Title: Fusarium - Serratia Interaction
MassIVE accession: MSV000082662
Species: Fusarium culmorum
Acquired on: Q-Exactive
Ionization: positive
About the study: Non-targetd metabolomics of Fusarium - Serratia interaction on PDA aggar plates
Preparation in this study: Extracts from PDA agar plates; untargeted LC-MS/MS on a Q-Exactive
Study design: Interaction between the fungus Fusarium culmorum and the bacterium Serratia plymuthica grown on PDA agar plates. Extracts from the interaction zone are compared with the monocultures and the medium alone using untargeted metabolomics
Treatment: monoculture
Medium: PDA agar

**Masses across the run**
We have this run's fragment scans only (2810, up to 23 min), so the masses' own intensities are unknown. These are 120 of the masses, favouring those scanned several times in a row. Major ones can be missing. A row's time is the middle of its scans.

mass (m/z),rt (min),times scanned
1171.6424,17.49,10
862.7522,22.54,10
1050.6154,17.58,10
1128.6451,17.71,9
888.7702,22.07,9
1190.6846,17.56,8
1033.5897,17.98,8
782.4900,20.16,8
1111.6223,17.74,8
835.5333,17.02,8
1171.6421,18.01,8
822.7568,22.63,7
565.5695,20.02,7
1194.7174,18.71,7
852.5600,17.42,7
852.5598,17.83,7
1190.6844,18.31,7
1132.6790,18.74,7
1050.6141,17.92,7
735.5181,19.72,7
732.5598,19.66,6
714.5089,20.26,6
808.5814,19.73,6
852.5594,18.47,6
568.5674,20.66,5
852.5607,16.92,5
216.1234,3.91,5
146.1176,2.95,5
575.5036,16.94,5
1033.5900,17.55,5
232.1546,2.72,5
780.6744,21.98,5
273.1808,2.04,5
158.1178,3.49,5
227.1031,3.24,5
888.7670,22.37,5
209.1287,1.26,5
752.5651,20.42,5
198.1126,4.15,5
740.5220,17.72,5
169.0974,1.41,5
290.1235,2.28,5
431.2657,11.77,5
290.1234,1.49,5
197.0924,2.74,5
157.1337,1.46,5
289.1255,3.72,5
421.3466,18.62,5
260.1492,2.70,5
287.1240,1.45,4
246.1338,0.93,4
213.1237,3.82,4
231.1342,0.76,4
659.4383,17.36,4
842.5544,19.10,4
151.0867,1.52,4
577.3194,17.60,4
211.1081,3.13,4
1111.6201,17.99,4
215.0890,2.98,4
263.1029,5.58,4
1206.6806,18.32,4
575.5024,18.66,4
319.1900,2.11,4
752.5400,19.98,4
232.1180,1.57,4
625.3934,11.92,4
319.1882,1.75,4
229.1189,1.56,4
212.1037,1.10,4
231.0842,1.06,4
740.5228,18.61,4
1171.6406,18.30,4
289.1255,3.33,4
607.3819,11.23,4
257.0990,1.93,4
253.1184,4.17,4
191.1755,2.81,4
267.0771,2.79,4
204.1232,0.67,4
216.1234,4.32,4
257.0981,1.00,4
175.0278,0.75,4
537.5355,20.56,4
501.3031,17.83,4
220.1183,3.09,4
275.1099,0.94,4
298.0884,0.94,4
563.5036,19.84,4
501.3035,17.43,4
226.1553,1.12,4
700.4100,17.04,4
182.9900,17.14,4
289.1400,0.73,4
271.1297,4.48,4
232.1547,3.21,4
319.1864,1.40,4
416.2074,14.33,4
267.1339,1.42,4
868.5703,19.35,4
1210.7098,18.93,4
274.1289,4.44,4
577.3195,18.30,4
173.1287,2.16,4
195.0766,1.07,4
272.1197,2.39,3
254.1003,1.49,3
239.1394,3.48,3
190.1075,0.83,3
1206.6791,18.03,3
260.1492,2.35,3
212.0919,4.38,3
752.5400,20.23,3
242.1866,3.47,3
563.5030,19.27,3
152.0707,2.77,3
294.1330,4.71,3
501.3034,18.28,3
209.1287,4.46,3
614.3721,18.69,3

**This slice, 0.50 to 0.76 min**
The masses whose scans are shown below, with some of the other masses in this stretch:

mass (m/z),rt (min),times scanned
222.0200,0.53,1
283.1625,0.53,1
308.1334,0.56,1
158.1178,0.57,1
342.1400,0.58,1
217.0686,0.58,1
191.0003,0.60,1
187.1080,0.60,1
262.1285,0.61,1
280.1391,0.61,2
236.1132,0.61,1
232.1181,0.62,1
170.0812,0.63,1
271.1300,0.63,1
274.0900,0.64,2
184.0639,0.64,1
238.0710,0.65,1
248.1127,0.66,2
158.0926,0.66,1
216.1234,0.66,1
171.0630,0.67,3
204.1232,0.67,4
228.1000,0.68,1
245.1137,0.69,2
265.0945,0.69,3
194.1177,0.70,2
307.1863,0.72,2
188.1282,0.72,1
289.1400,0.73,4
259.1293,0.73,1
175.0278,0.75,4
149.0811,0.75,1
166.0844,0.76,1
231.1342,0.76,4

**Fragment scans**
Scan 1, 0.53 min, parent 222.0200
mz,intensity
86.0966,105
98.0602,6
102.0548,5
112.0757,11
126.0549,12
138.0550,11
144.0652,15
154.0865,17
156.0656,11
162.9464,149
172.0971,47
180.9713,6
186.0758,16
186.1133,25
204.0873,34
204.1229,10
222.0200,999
Tentatively choline sulfate, C[N+](C)(C)CCOS(=O)(=O)[O-] (C5H13NO4S, [M+K]+). Another ion of the same compound would help confirm this. Confidence 0.57.
Assigned peaks:
- 86.0966 = C5H12N+ loss of HKO4S
- 162.9464 = C2H4KO4S+ loss of C3H9N
- 222.0200 = C5H13KNO4S+ (precursor)

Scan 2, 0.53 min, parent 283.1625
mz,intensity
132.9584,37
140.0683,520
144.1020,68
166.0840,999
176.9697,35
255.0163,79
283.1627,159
Best ion formula, uncertain: C12H24N2NaO4+. Another ion of the same compound would help confirm this. Confidence 0.89.
Assigned peaks:
- 140.0683 = C5H11NNaO2+ loss of C7H13NO2
- 144.1020 = C7H14NO2+ loss of C5H10NNaO2
- 166.0840 = C7H13NNaO2+ loss of C5H11NO2
- 283.1627 = C12H24N2NaO4+ (precursor)

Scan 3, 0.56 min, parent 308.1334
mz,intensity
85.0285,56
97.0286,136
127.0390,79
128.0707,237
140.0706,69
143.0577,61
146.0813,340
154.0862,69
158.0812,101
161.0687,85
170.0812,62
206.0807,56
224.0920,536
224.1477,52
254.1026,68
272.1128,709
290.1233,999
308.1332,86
Level 3: related to the [M+H]+ ion of a known compound, O=CC(NC(CCC(=O)O)C(=O)O)C(O)C(O)C(O)CO, with +CH2 -O (-1.9793 Da). That gives C12H21NO8 ([M+H]+). The formula is firmer than the structure.
Assigned peaks:
- 85.0285 = C4H5O2+
- 97.0286 = C5H5O2+
- 127.0390 = C6H7O3+ loss of C6H15NO5
- 128.0707 = C6H10NO2+ loss of C6H12O6
- 140.0706 = C7H10NO2+ loss of C5H12O6
- 146.0813 = C6H12NO3+ loss of C6H10O5
- 154.0862 = C8H12NO2+ loss of C4H10O6
- 170.0812 = C8H12NO3+ loss of C4H10O5
- 206.0807 = C11H12NO3+
- 224.0920 = C11H14NO4+
- 254.1026 = C12H16NO5+ loss of 3 H2O
- 272.1128 = C12H18NO6+ loss of 2 H2O
- 290.1233 = C12H20NO7+ loss of H2O
- 308.1332 = C12H22NO8+ (precursor)

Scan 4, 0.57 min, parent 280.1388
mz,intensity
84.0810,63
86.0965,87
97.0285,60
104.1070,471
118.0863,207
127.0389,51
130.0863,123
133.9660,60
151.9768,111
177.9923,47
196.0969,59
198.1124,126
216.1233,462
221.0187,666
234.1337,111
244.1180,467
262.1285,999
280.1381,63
C11H22NO7+; most likely C11H21NO7 as [M+H]+. No structure assigned. Confidence 0.97. Likely class: Carboxylic acids and derivatives.
Assigned peaks:
- 84.0810 = C5H10N+ loss of C6H12O7
- 86.0965 = C5H12N+ loss of C6H10O7
- 97.0285 = C5H5O2+
- 104.1070 = C5H14NO+ loss of C6H8O6
- 118.0863 = C5H12NO2+ loss of C6H10O5
- 127.0389 = C6H7O3+
- 130.0863 = C6H12NO2+ loss of C5H10O5
- 196.0969 = C10H14NO3+
- 198.1124 = C10H16NO3+
- 216.1233 = C10H18NO4+ loss of CH2O2 + H2O
- 234.1337 = C10H20NO5+ loss of CH2O2
- 244.1180 = C11H18NO5+ loss of 2 H2O
- 262.1285 = C11H20NO6+ loss of H2O
- 280.1381 = C11H22NO7+ (precursor)
Possible structures for C11H21NO7 [M+H]+ (probability):
- N-(1-Deoxy-1-fructosyl)valine, CC(C)C(NCC1(O)OC(CO)C(O)C1O)C(=O)O 0.07
- N-(1-deoxy-fructopyranos-1-yl)-valine betaine, CC(C)C(NCC1(O)OCC(O)C(O)C1O)C(=O)O 0.06
- CC(C)C(NC(C=O)C(O)C(O)C(O)CO)C(=O)O 0.05
- CC(C)C(NCC(=O)C(O)C(O)C(O)CO)C(=O)O 0.05
- none of these 0.77

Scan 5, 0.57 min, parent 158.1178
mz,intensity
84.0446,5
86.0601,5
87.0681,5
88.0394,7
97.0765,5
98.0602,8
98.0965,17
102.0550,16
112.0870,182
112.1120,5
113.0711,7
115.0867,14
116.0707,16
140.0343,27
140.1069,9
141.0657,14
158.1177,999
Best ion formula, uncertain: C8H16NO2+.

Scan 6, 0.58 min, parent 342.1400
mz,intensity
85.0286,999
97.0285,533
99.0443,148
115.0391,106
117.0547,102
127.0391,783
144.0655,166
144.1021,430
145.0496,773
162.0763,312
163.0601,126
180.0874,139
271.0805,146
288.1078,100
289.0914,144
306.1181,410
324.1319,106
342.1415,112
Composition C12H24NO10+; not identified further. Confidence 1.00.
Assigned peaks:
- 85.0286 = C4H5O2+
- 97.0285 = C5H5O2+
- 99.0443 = C5H7O2+
- 115.0391 = C5H7O3+
- 117.0547 = C5H9O3+
- 127.0391 = C6H7O3+
- 145.0496 = C6H9O4+ loss of C6H15NO6
- 162.0763 = C6H12NO4+ loss of C6H12O6
- 163.0601 = C6H11O5+ loss of C6H13NO5
- 180.0874 = C6H14NO5+ loss of C6H10O5
- 271.0805 = C12H15O7+
- 288.1078 = C12H18NO7+ loss of 3 H2O
- 289.0914 = C12H17O8+ loss of 2 H2O + NH3
- 306.1181 = C12H20NO8+ loss of 2 H2O
- 342.1415 = C12H24NO10+ (precursor)

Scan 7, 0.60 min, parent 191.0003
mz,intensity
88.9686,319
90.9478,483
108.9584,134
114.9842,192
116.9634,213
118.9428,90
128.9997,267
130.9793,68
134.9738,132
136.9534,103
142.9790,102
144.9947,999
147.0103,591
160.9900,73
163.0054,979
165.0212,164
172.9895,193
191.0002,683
Probably not a sample metabolite as such: iron adduct ion, FeC5H11O4+. Confidence 0.97.

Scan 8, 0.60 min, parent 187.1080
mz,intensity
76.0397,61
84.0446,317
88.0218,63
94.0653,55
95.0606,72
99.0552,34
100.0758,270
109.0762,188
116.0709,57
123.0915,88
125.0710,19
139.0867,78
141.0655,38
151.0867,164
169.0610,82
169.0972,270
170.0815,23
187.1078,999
C8H15N2O3+; most likely C8H14N2O3 as [M+H]+. No structure assigned. Confidence 0.70.
Assigned peaks:
- 76.0397 = C2H6NO2+ loss of C6H9NO
- 84.0446 = C4H6NO+ loss of C4H9NO2
- 94.0653 = C6H8N+ loss of C2H7NO3
- 95.0606 = C5H7N2+ loss of C3H8O3
- 99.0552 = C4H7N2O+ loss of C4H8O2
- 100.0758 = C5H10NO+ loss of C3H5NO2
- 109.0762 = C6H9N2+ loss of C2H6O3
- 116.0709 = C5H10NO2+ loss of C3H5NO
- 123.0915 = C7H11N2+ loss of CH2O2 + H2O
- 125.0710 = C6H9N2O+ loss of C2H6O2
- 139.0867 = C7H11N2O+ loss of CH4O2
- 141.0655 = C6H9N2O2+ loss of C2H6O
- 151.0867 = C8H11N2O+ loss of 2 H2O
- 169.0972 = C8H13N2O2+ loss of H2O
- 170.0815 = C8H12NO3+ loss of NH3
- 187.1078 = C8H15N2O3+ (precursor)

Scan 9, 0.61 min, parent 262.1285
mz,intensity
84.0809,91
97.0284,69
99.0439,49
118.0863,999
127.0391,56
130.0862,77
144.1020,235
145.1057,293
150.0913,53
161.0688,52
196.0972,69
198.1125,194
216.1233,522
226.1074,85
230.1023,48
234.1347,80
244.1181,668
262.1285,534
Composition C11H20NO6+; not identified further. Confidence 0.96. Likely class: Carboxylic acids and derivatives.
Assigned peaks:
- 84.0809 = C5H10N+ loss of C6H10O6
- 97.0284 = C5H5O2+ loss of C6H15NO4
- 99.0439 = C5H7O2+ loss of C6H13NO4
- 118.0863 = C5H12NO2+ loss of C6H8O4
- 127.0391 = C6H7O3+ loss of C5H13NO3
- 130.0862 = C6H12NO2+ loss of C5H8O4
- 144.1020 = C7H14NO2+ loss of C4H6O4
- 150.0913 = C9H12NO+
- 196.0972 = C10H14NO3+
- 198.1125 = C10H16NO3+ loss of CH2O2 + H2O
- 216.1233 = C10H18NO4+ loss of CH2O2
- 226.1074 = C11H16NO4+ loss of 2 H2O
- 230.1023 = C10H16NO5+ loss of CH4O
- 234.1347 = C10H20NO5+ loss of CO
- 244.1181 = C11H18NO5+ loss of H2O
- 262.1285 = C11H20NO6+ (precursor)

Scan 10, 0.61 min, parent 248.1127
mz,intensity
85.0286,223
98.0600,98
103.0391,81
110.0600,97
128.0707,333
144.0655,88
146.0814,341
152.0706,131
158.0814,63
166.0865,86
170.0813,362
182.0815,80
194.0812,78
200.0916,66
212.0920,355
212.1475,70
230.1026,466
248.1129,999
Composition C10H18NO6+; not identified further. Confidence 0.98.
Assigned peaks:
- 85.0286 = C4H5O2+ loss of C6H13NO4
- 98.0600 = C5H8NO+ loss of C5H10O5
- 103.0391 = C4H7O3+ loss of C6H11NO3
- 110.0600 = C6H8NO+ loss of C4H10O5
- 128.0707 = C6H10NO2+ loss of C4H8O4
- 144.0655 = C6H10NO3+ loss of C4H8O3
- 146.0814 = C6H12NO3+ loss of C4H6O3
- 152.0706 = C8H10NO2+
- 158.0814 = C7H12NO3+ loss of C3H6O3
- 166.0865 = C9H12NO2+
- 170.0813 = C8H12NO3+ loss of C2H6O3
- 182.0815 = C9H12NO3+
- 194.0812 = C10H12NO3+ loss of 3 H2O
- 200.0916 = C9H14NO4+ loss of CH4O2
- 212.0920 = C10H14NO4+ loss of 2 H2O
- 230.1026 = C10H16NO5+ loss of H2O
- 248.1129 = C10H18NO6+ (precursor)

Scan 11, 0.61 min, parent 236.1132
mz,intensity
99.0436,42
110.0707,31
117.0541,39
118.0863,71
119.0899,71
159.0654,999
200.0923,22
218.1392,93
Tentatively triacetin, CC(=O)OCC(COC(C)=O)OC(C)=O (C9H14O6, [M+NH4]+). Confidence 0.53.
Assigned peaks:
- 99.0436 = C5H7O2+ loss of C4H11NO4
- 159.0654 = C7H11O4+ loss of C2H7NO2
Possible structures for C9H14O6 [M+NH4]+ (probability):
- triacetin, CC(=O)OCC(COC(C)=O)OC(C)=O 0.53
- [2-acetyloxy-2-(2-oxopropoxy)ethyl] acetate, CC(=O)COC(COC(C)=O)OC(C)=O 0.04
- 1,1-diacetyloxypropan-2-yl acetate, CC(=O)OC(C)C(OC(C)=O)OC(C)=O 0.04
- none of these 0.39

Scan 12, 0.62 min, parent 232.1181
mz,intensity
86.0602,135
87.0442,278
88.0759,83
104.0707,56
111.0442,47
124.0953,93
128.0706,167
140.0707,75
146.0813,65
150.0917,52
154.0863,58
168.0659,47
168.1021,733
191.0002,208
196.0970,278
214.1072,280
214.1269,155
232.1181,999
C10H18NO5+; most likely C10H17NO5 as [M+H]+. No structure assigned. Confidence 0.82.
Assigned peaks:
- 86.0602 = C4H8NO+ loss of C6H10O4
- 87.0442 = C4H7O2+ loss of C6H11NO3
- 88.0759 = C4H10NO+ loss of C6H8O4
- 104.0707 = C4H10NO2+ loss of C6H8O3
- 111.0442 = C6H7O2+ loss of C4H11NO3
- 128.0706 = C6H10NO2+ loss of C4H8O3
- 140.0707 = C7H10NO2+ loss of C3H8O3
- 146.0813 = C6H12NO3+ loss of C4H6O2
- 150.0917 = C9H12NO+
- 154.0863 = C8H12NO2+ loss of C2H6O3
- 168.0659 = C8H10NO3+
- 168.1021 = C9H14NO2+ loss of CH2O2 + H2O
- 196.0970 = C10H14NO3+ loss of 2 H2O
- 214.1072 = C10H16NO4+ loss of H2O
- 232.1181 = C10H18NO5+ (precursor)

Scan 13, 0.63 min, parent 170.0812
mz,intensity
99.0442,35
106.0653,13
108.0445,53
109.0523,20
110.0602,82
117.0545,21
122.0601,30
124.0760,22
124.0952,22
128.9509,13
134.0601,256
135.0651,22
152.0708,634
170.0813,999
Comes out with scan 8, and the two masses fit one molecule, C8H14N2O3, as [M+H]+ there and [M+H-NH3]+ here. The ion is then C8H12NO3+.
Assigned peaks:
- 99.0442 = C5H7O2+ loss of C3H5NO
- 108.0445 = C6H6NO+ loss of C2H6O2
- 110.0602 = C6H8NO+ loss of C2H4O2
- 122.0601 = C7H8NO+ loss of CH4O2
- 134.0601 = C8H8NO+ loss of 2 H2O
- 152.0708 = C8H10NO2+ loss of H2O
- 170.0813 = C8H12NO3+ (precursor)

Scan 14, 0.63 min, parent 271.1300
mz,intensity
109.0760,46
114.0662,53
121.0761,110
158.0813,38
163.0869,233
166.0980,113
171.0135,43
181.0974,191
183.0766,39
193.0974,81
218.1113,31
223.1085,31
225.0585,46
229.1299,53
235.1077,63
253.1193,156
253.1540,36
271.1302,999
Best ion formula, uncertain: C12H19N2O5+. Another ion of the same compound would help confirm this. Confidence 0.75.
Assigned peaks:
- 109.0760 = C6H9N2+ loss of C6H10O5
- 121.0761 = C7H9N2+ loss of C5H10O5
- 158.0813 = C7H12NO3+ loss of C5H7NO2
- 163.0869 = C9H11N2O+ loss of C3H8O4
- 181.0974 = C9H13N2O2+ loss of C3H6O3
- 183.0766 = C8H11N2O3+ loss of C4H8O2
- 193.0974 = C10H13N2O2+ loss of C2H6O3
- 223.1085 = C11H15N2O3+ loss of CH4O2
- 235.1077 = C12H15N2O3+ loss of 2 H2O
- 253.1193 = C12H17N2O4+ loss of H2O
- 271.1302 = C12H19N2O5+ (precursor)

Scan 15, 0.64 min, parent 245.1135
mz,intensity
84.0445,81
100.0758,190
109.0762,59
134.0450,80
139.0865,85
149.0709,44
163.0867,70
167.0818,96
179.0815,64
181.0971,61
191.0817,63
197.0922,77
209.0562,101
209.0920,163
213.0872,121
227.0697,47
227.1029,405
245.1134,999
C10H17N2O5+; most likely C10H16N2O5 as [M+H]+. No structure assigned. This scan alone may not settle the call. Confidence 0.87.
Assigned peaks:
- 84.0445 = C4H6NO+ loss of C6H11NO4
- 100.0758 = C5H10NO+ loss of C5H7NO4
- 109.0762 = C6H9N2+ loss of C4H8O5
- 134.0450 = C4H8NO4+ loss of C6H9NO
- 139.0865 = C7H11N2O+ loss of C3H6O4
- 149.0709 = C8H9N2O+
- 163.0867 = C9H11N2O+
- 167.0818 = C8H11N2O2+ loss of C2H6O3
- 179.0815 = C9H11N2O2+
- 181.0971 = C9H13N2O2+ loss of CH2O2 + H2O
- 191.0817 = C10H11N2O2+ loss of 3 H2O
- 197.0922 = C9H13N2O3+ loss of CH4O2
- 209.0920 = C10H13N2O3+ loss of 2 H2O
- 213.0872 = C9H13N2O4+ loss of CH4O
- 227.1029 = C10H15N2O4+ loss of H2O
- 245.1134 = C10H17N2O5+ (precursor)

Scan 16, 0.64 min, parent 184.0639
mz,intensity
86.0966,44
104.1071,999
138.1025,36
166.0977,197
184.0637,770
[M+H]+ of C5H13NO4S, probably choline sulfate, C[N+](C)(C)CCOS(=O)(=O)[O-]. Confidence 0.80. Likely class: Organic sulfuric acids and derivatives.
Assigned peaks:
- 86.0966 = C5H12N+ loss of H2O4S
- 104.1071 = C5H14NO+ choline
- 184.0637 = C5H14NO4S+ (precursor)
Possible structures for C5H13NO4S [M+H]+ (probability):
- choline sulfate, C[N+](C)(C)CCOS(=O)(=O)[O-] 0.80
- none of these 0.20

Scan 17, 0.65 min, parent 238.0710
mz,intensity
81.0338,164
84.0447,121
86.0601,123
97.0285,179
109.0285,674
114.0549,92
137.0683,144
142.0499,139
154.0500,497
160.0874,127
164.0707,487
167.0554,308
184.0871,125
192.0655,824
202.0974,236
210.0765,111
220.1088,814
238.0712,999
Composition C11H12NO5+; not identified further. Confidence 0.99.
Assigned peaks:
- 81.0338 = C5H5O+ loss of C6H7NO4
- 84.0447 = C4H6NO+ loss of C7H6O4
- 86.0601 = C4H8NO+ loss of C7H4O4
- 97.0285 = C5H5O2+ loss of C6H7NO3
- 109.0285 = C6H5O2+ loss of C5H7NO3
- 114.0549 = C5H8NO2+ loss of C6H4O3
- 142.0499 = C6H8NO3+ loss of C5H4O2
- 154.0500 = C7H8NO3+ loss of C4H4O2
- 164.0707 = C9H10NO2+ loss of C2H2O3
- 192.0655 = C10H10NO3+ loss of CH2O2
- 210.0765 = C10H12NO4+ loss of CO
- 238.0712 = C11H12NO5+ (precursor)

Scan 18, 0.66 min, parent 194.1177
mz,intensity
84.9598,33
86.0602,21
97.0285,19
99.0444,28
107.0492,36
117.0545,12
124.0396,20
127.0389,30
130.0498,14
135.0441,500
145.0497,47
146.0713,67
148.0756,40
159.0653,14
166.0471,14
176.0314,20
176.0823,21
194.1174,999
Composition C11H16NO2+; not identified further. Confidence 1.00.
Assigned peaks:
- 86.0602 = C4H8NO+ loss of C7H8O
- 99.0444 = C5H7O2+ loss of C6H9N
- 107.0492 = C7H7O+ loss of C4H9NO
- 124.0396 = C6H6NO2+ loss of C5H10
- 135.0441 = C8H7O2+ loss of C3H9N
- 148.0756 = C9H10NO+ loss of C2H6O
- 194.1174 = C11H16NO2+ (precursor)

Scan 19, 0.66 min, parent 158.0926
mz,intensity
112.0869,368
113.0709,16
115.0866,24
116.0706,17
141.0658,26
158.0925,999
C6H12N3O2+; most likely C6H11N3O2 as [M+H]+. No structure assigned. Confidence 0.95. Likely class: Carboxylic acids and derivatives.
Assigned peaks:
- 112.0869 = C5H10N3+ loss of CH2O2
- 113.0709 = C5H9N2O+ loss of CH3NO
- 115.0866 = C5H11N2O+ loss of HNCO
- 116.0706 = C5H10NO2+ loss of CH2N2
- 141.0658 = C6H9N2O2+ loss of NH3
- 158.0925 = C6H12N3O2+ (precursor)
Possible structures for C6H11N3O2 [M+H]+ (probability):
- 2-amino-5-(cyanoamino)pentanoic acid, N#CNCCCC(N)C(=O)O 0.44
- 2-amino-3-(2,3-dihydro-1H-imidazol-4-yl)propanoic acid, NC(CC1=CNCN1)C(=O)O 0.08
- none of these 0.48

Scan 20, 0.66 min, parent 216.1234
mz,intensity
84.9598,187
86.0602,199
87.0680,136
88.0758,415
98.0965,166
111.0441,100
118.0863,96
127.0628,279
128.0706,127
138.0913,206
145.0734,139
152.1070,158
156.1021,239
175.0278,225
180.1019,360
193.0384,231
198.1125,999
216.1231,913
Composition C10H18NO4+; not identified further. Confidence 1.00.
Assigned peaks:
- 86.0602 = C4H8NO+ loss of C6H10O3
- 88.0758 = C4H10NO+ loss of C6H8O3
- 98.0965 = C6H12N+ loss of C4H6O4
- 111.0441 = C6H7O2+ loss of C4H11NO2
- 118.0863 = C5H12NO2+ loss of C5H6O2
- 128.0706 = C6H10NO2+ loss of C4H8O2
- 138.0913 = C8H12NO+ loss of C2H6O3
- 152.1070 = C9H14NO+ loss of CH2O2 + H2O
- 156.1021 = C8H14NO2+ loss of C2H4O2
- 180.1019 = C10H14NO2+ loss of 2 H2O
- 198.1125 = C10H16NO3+ loss of H2O
- 216.1231 = C10H18NO4+ (precursor)

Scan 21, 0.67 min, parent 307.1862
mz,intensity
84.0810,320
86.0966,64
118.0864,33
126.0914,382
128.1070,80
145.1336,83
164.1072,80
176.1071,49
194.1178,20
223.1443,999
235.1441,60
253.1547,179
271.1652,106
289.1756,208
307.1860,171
C13H27N2O6+; most likely C13H26N2O6 as [M+H]+. No structure assigned. Confidence 1.00.
Assigned peaks:
- 84.0810 = C5H10N+
- 86.0966 = C5H12N+
- 126.0914 = C7H12NO+ loss of C6H15NO5
- 128.1070 = C7H14NO+ loss of C6H13NO5
- 145.1336 = C7H17N2O+ loss of C6H10O5
- 164.1072 = C10H14NO+
- 176.1071 = C11H14NO+
- 223.1443 = C12H19N2O2+
- 235.1441 = C13H19N2O2+
- 253.1547 = C13H21N2O3+ loss of 3 H2O
- 271.1652 = C13H23N2O4+ loss of 2 H2O
- 289.1756 = C13H25N2O5+ loss of H2O
- 307.1860 = C13H27N2O6+ (precursor)
Possible structures for C13H26N2O6 [M+H]+ (probability):
- CC(=O)NCCCCCNCC(=O)C(O)C(O)C(O)CO (in silico) 0.18
- CC(=O)NCCCCCNCC1(O)OC(CO)C(O)C1O (in silico) 0.03
- none of these 0.79

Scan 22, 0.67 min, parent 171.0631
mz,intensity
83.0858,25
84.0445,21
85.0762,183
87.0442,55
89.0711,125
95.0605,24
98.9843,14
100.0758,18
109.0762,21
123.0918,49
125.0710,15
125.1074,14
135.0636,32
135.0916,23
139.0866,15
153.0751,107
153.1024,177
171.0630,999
Small ions: 125.0710 C6H9N2O+, 95.0605 C5H7N2+, 89.0711 C3H9N2O+, 87.0442 C4H7O2+.

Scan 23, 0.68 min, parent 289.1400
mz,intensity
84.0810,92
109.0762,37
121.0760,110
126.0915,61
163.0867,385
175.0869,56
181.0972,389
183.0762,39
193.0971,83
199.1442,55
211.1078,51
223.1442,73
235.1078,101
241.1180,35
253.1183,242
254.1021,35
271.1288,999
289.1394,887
C12H21N2O6+; most likely C12H20N2O6 as [M+H]+. No structure assigned. Confidence 0.93.
Assigned peaks:
- 84.0810 = C5H10N+
- 121.0760 = C7H9N2+ loss of C5H12O6
- 126.0915 = C7H12NO+ loss of C5H9NO5
- 163.0867 = C9H11N2O+
- 175.0869 = C10H11N2O+
- 181.0972 = C9H13N2O2+ loss of C3H8O4
- 193.0971 = C10H13N2O2+
- 199.1442 = C10H19N2O2+ loss of C2H2O4
- 211.1078 = C10H15N2O3+ loss of C2H6O3
- 235.1078 = C12H15N2O3+ loss of 3 H2O
- 253.1183 = C12H17N2O4+ loss of 2 H2O
- 271.1288 = C12H19N2O5+ loss of H2O
- 289.1394 = C12H21N2O6+ (precursor)

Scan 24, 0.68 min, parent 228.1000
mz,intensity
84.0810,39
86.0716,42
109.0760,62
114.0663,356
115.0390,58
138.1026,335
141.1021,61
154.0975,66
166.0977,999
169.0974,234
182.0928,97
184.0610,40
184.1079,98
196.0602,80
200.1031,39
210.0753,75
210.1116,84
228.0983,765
C9H14N3O4+; most likely C9H13N3O4 as [M+H]+. No structure assigned. Confidence 0.79.
Assigned peaks:
- 86.0716 = C3H8N3+ loss of C6H6O4
- 109.0760 = C6H9N2+ loss of C3H5NO4
- 114.0663 = C4H8N3O+ loss of C5H6O3
- 115.0390 = C5H7O3+ loss of C4H7N3O
- 138.1026 = C7H12N3+ loss of C2H2O4
- 141.1021 = C7H13N2O+ loss of C2HNO3
- 154.0975 = C7H12N3O+ loss of C2H2O3
- 166.0977 = C8H12N3O+ loss of CH2O3
- 169.0974 = C8H13N2O2+ loss of CHNO2
- 182.0928 = C8H12N3O2+ loss of CH2O2
- 184.1079 = C8H14N3O2+ loss of CO2
- 228.0983 = C9H14N3O4+ (precursor)

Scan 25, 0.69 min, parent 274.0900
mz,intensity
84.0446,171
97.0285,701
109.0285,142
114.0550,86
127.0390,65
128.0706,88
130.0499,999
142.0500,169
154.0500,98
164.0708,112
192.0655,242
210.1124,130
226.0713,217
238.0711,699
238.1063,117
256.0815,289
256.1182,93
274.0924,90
Best ion formula, uncertain: C11H16NO7+. Confidence 0.79.
Assigned peaks:
- 84.0446 = C4H6NO+ loss of C7H10O6
- 97.0285 = C5H5O2+ loss of C6H11NO5
- 109.0285 = C6H5O2+ loss of C5H11NO5
- 114.0550 = C5H8NO2+ loss of C6H8O5
- 127.0390 = C6H7O3+ loss of C5H9NO4
- 128.0706 = C6H10NO2+ loss of C5H6O5
- 130.0499 = C5H8NO3+ loss of C6H8O4
- 142.0500 = C6H8NO3+ loss of C5H8O4
- 154.0500 = C7H8NO3+ loss of C4H8O4
- 164.0708 = C9H10NO2+ loss of C2H6O5
- 192.0655 = C10H10NO3+
- 226.0713 = C10H12NO5+ loss of CH4O2
- 238.0711 = C11H12NO5+ loss of 2 H2O
- 256.0815 = C11H14NO6+ loss of H2O
- 274.0924 = C11H16NO7+ (precursor)

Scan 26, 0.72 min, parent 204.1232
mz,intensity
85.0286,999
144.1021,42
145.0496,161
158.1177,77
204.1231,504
Composition C9H18NO4+; not identified further. Confidence 1.00.
Assigned peaks:
- 85.0286 = C4H5O2+ loss of C5H13NO2
- 144.1021 = C7H14NO2+ loss of C2H4O2
- 145.0496 = C6H9O4+ loss of C3H9N
- 158.1177 = C8H16NO2+ loss of CH2O2
- 204.1231 = C9H18NO4+ (precursor)

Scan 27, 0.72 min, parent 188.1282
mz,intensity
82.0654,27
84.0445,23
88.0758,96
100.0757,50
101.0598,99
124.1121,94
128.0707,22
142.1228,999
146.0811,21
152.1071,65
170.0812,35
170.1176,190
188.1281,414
C9H18NO3+; most likely C9H17NO3 as [M+H]+. No structure assigned. Confidence 0.93. Likely class: Carboxylic acids and derivatives.
Assigned peaks:
- 88.0758 = C4H10NO+ loss of C5H8O2
- 100.0757 = C5H10NO+ loss of C4H8O2
- 101.0598 = C5H9O2+ loss of C4H9NO
- 124.1121 = C8H14N+ loss of CH2O2 + H2O
- 142.1228 = C8H16NO+ loss of CH2O2
- 152.1071 = C9H14NO+ loss of 2 H2O
- 170.1176 = C9H16NO2+ loss of H2O
- 188.1281 = C9H18NO3+ (precursor)

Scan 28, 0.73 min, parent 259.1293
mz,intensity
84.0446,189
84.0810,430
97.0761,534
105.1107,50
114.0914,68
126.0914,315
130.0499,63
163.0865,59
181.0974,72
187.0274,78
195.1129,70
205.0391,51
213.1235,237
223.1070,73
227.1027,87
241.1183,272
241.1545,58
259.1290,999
C11H19N2O5+; most likely C11H18N2O5 as [M+H]+. No structure assigned. Confidence 0.96.
Assigned peaks:
- 84.0446 = C4H6NO+ loss of C7H13NO4
- 84.0810 = C5H10N+ loss of C6H9NO5
- 97.0761 = C5H9N2+ loss of C6H10O5
- 114.0914 = C6H12NO+ loss of C5H7NO4
- 126.0914 = C7H12NO+ loss of C4H7NO4
- 130.0499 = C5H8NO3+ loss of C6H11NO2
- 163.0865 = C9H11N2O+
- 181.0974 = C9H13N2O2+ loss of C2H6O3
- 195.1129 = C10H15N2O2+ loss of CH2O2 + H2O
- 213.1235 = C10H17N2O3+ loss of CH2O2
- 223.1070 = C11H15N2O3+ loss of 2 H2O
- 227.1027 = C10H15N2O4+ loss of CH4O
- 241.1183 = C11H17N2O4+ loss of H2O
- 259.1290 = C11H19N2O5+ (precursor)

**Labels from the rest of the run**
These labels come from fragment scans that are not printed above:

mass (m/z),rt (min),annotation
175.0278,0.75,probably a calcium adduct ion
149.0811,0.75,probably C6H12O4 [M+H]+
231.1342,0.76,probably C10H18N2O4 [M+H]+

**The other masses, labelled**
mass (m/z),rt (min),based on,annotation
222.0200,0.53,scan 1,"tentatively choline sulfate, C5H13NO4S [M+K]+"
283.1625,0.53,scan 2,tentatively C12H24N2NaO4+
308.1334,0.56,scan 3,probably C12H21NO8 [M+H]+
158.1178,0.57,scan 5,tentatively C8H16NO2+
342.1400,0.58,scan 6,C12H24NO10+
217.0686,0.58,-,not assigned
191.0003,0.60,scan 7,probably an iron adduct ion
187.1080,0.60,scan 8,probably C8H14N2O3 [M+H]+
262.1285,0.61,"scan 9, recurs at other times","C11H20NO6+ (perhaps background, or a peak's tail)"
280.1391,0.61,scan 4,probably C11H21NO7 [M+H]+
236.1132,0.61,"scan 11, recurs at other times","tentatively triacetin, C9H14O6 [M+NH4]+ (perhaps background, or a peak's tail)"
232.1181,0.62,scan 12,probably C10H17NO5 [M+H]+
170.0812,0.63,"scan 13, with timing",probably [M+H-NH3]+ of the molecule that gives 187.1080 (C8H14N2O3)
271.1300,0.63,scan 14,tentatively C12H19N2O5+
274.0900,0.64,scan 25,tentatively C11H16NO7+
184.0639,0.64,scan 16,"likely choline sulfate, C5H13NO4S [M+H]+"
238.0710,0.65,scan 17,C11H12NO5+
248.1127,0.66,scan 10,C10H18NO6+
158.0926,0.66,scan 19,probably C6H11N3O2 [M+H]+
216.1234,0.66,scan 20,C10H18NO4+
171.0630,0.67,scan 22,not assigned
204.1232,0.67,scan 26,C9H18NO4+
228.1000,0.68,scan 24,probably C9H13N3O4 [M+H]+
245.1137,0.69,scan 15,probably C10H16N2O5 [M+H]+
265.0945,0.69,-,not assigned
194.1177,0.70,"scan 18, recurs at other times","C11H16NO2+ (perhaps background, or a peak's tail)"
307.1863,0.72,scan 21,probably C13H26N2O6 [M+H]+
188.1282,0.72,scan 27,probably C9H17NO3 [M+H]+
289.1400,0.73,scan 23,probably C12H20N2O6 [M+H]+
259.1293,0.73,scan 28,probably C11H18N2O5 [M+H]+
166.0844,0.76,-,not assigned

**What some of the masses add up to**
- At 0.60 min, 2 masses probably come from one molecule, C8H14N2O3: 187.1080 [M+H]+ and 170.0812 [M+H-NH3]+.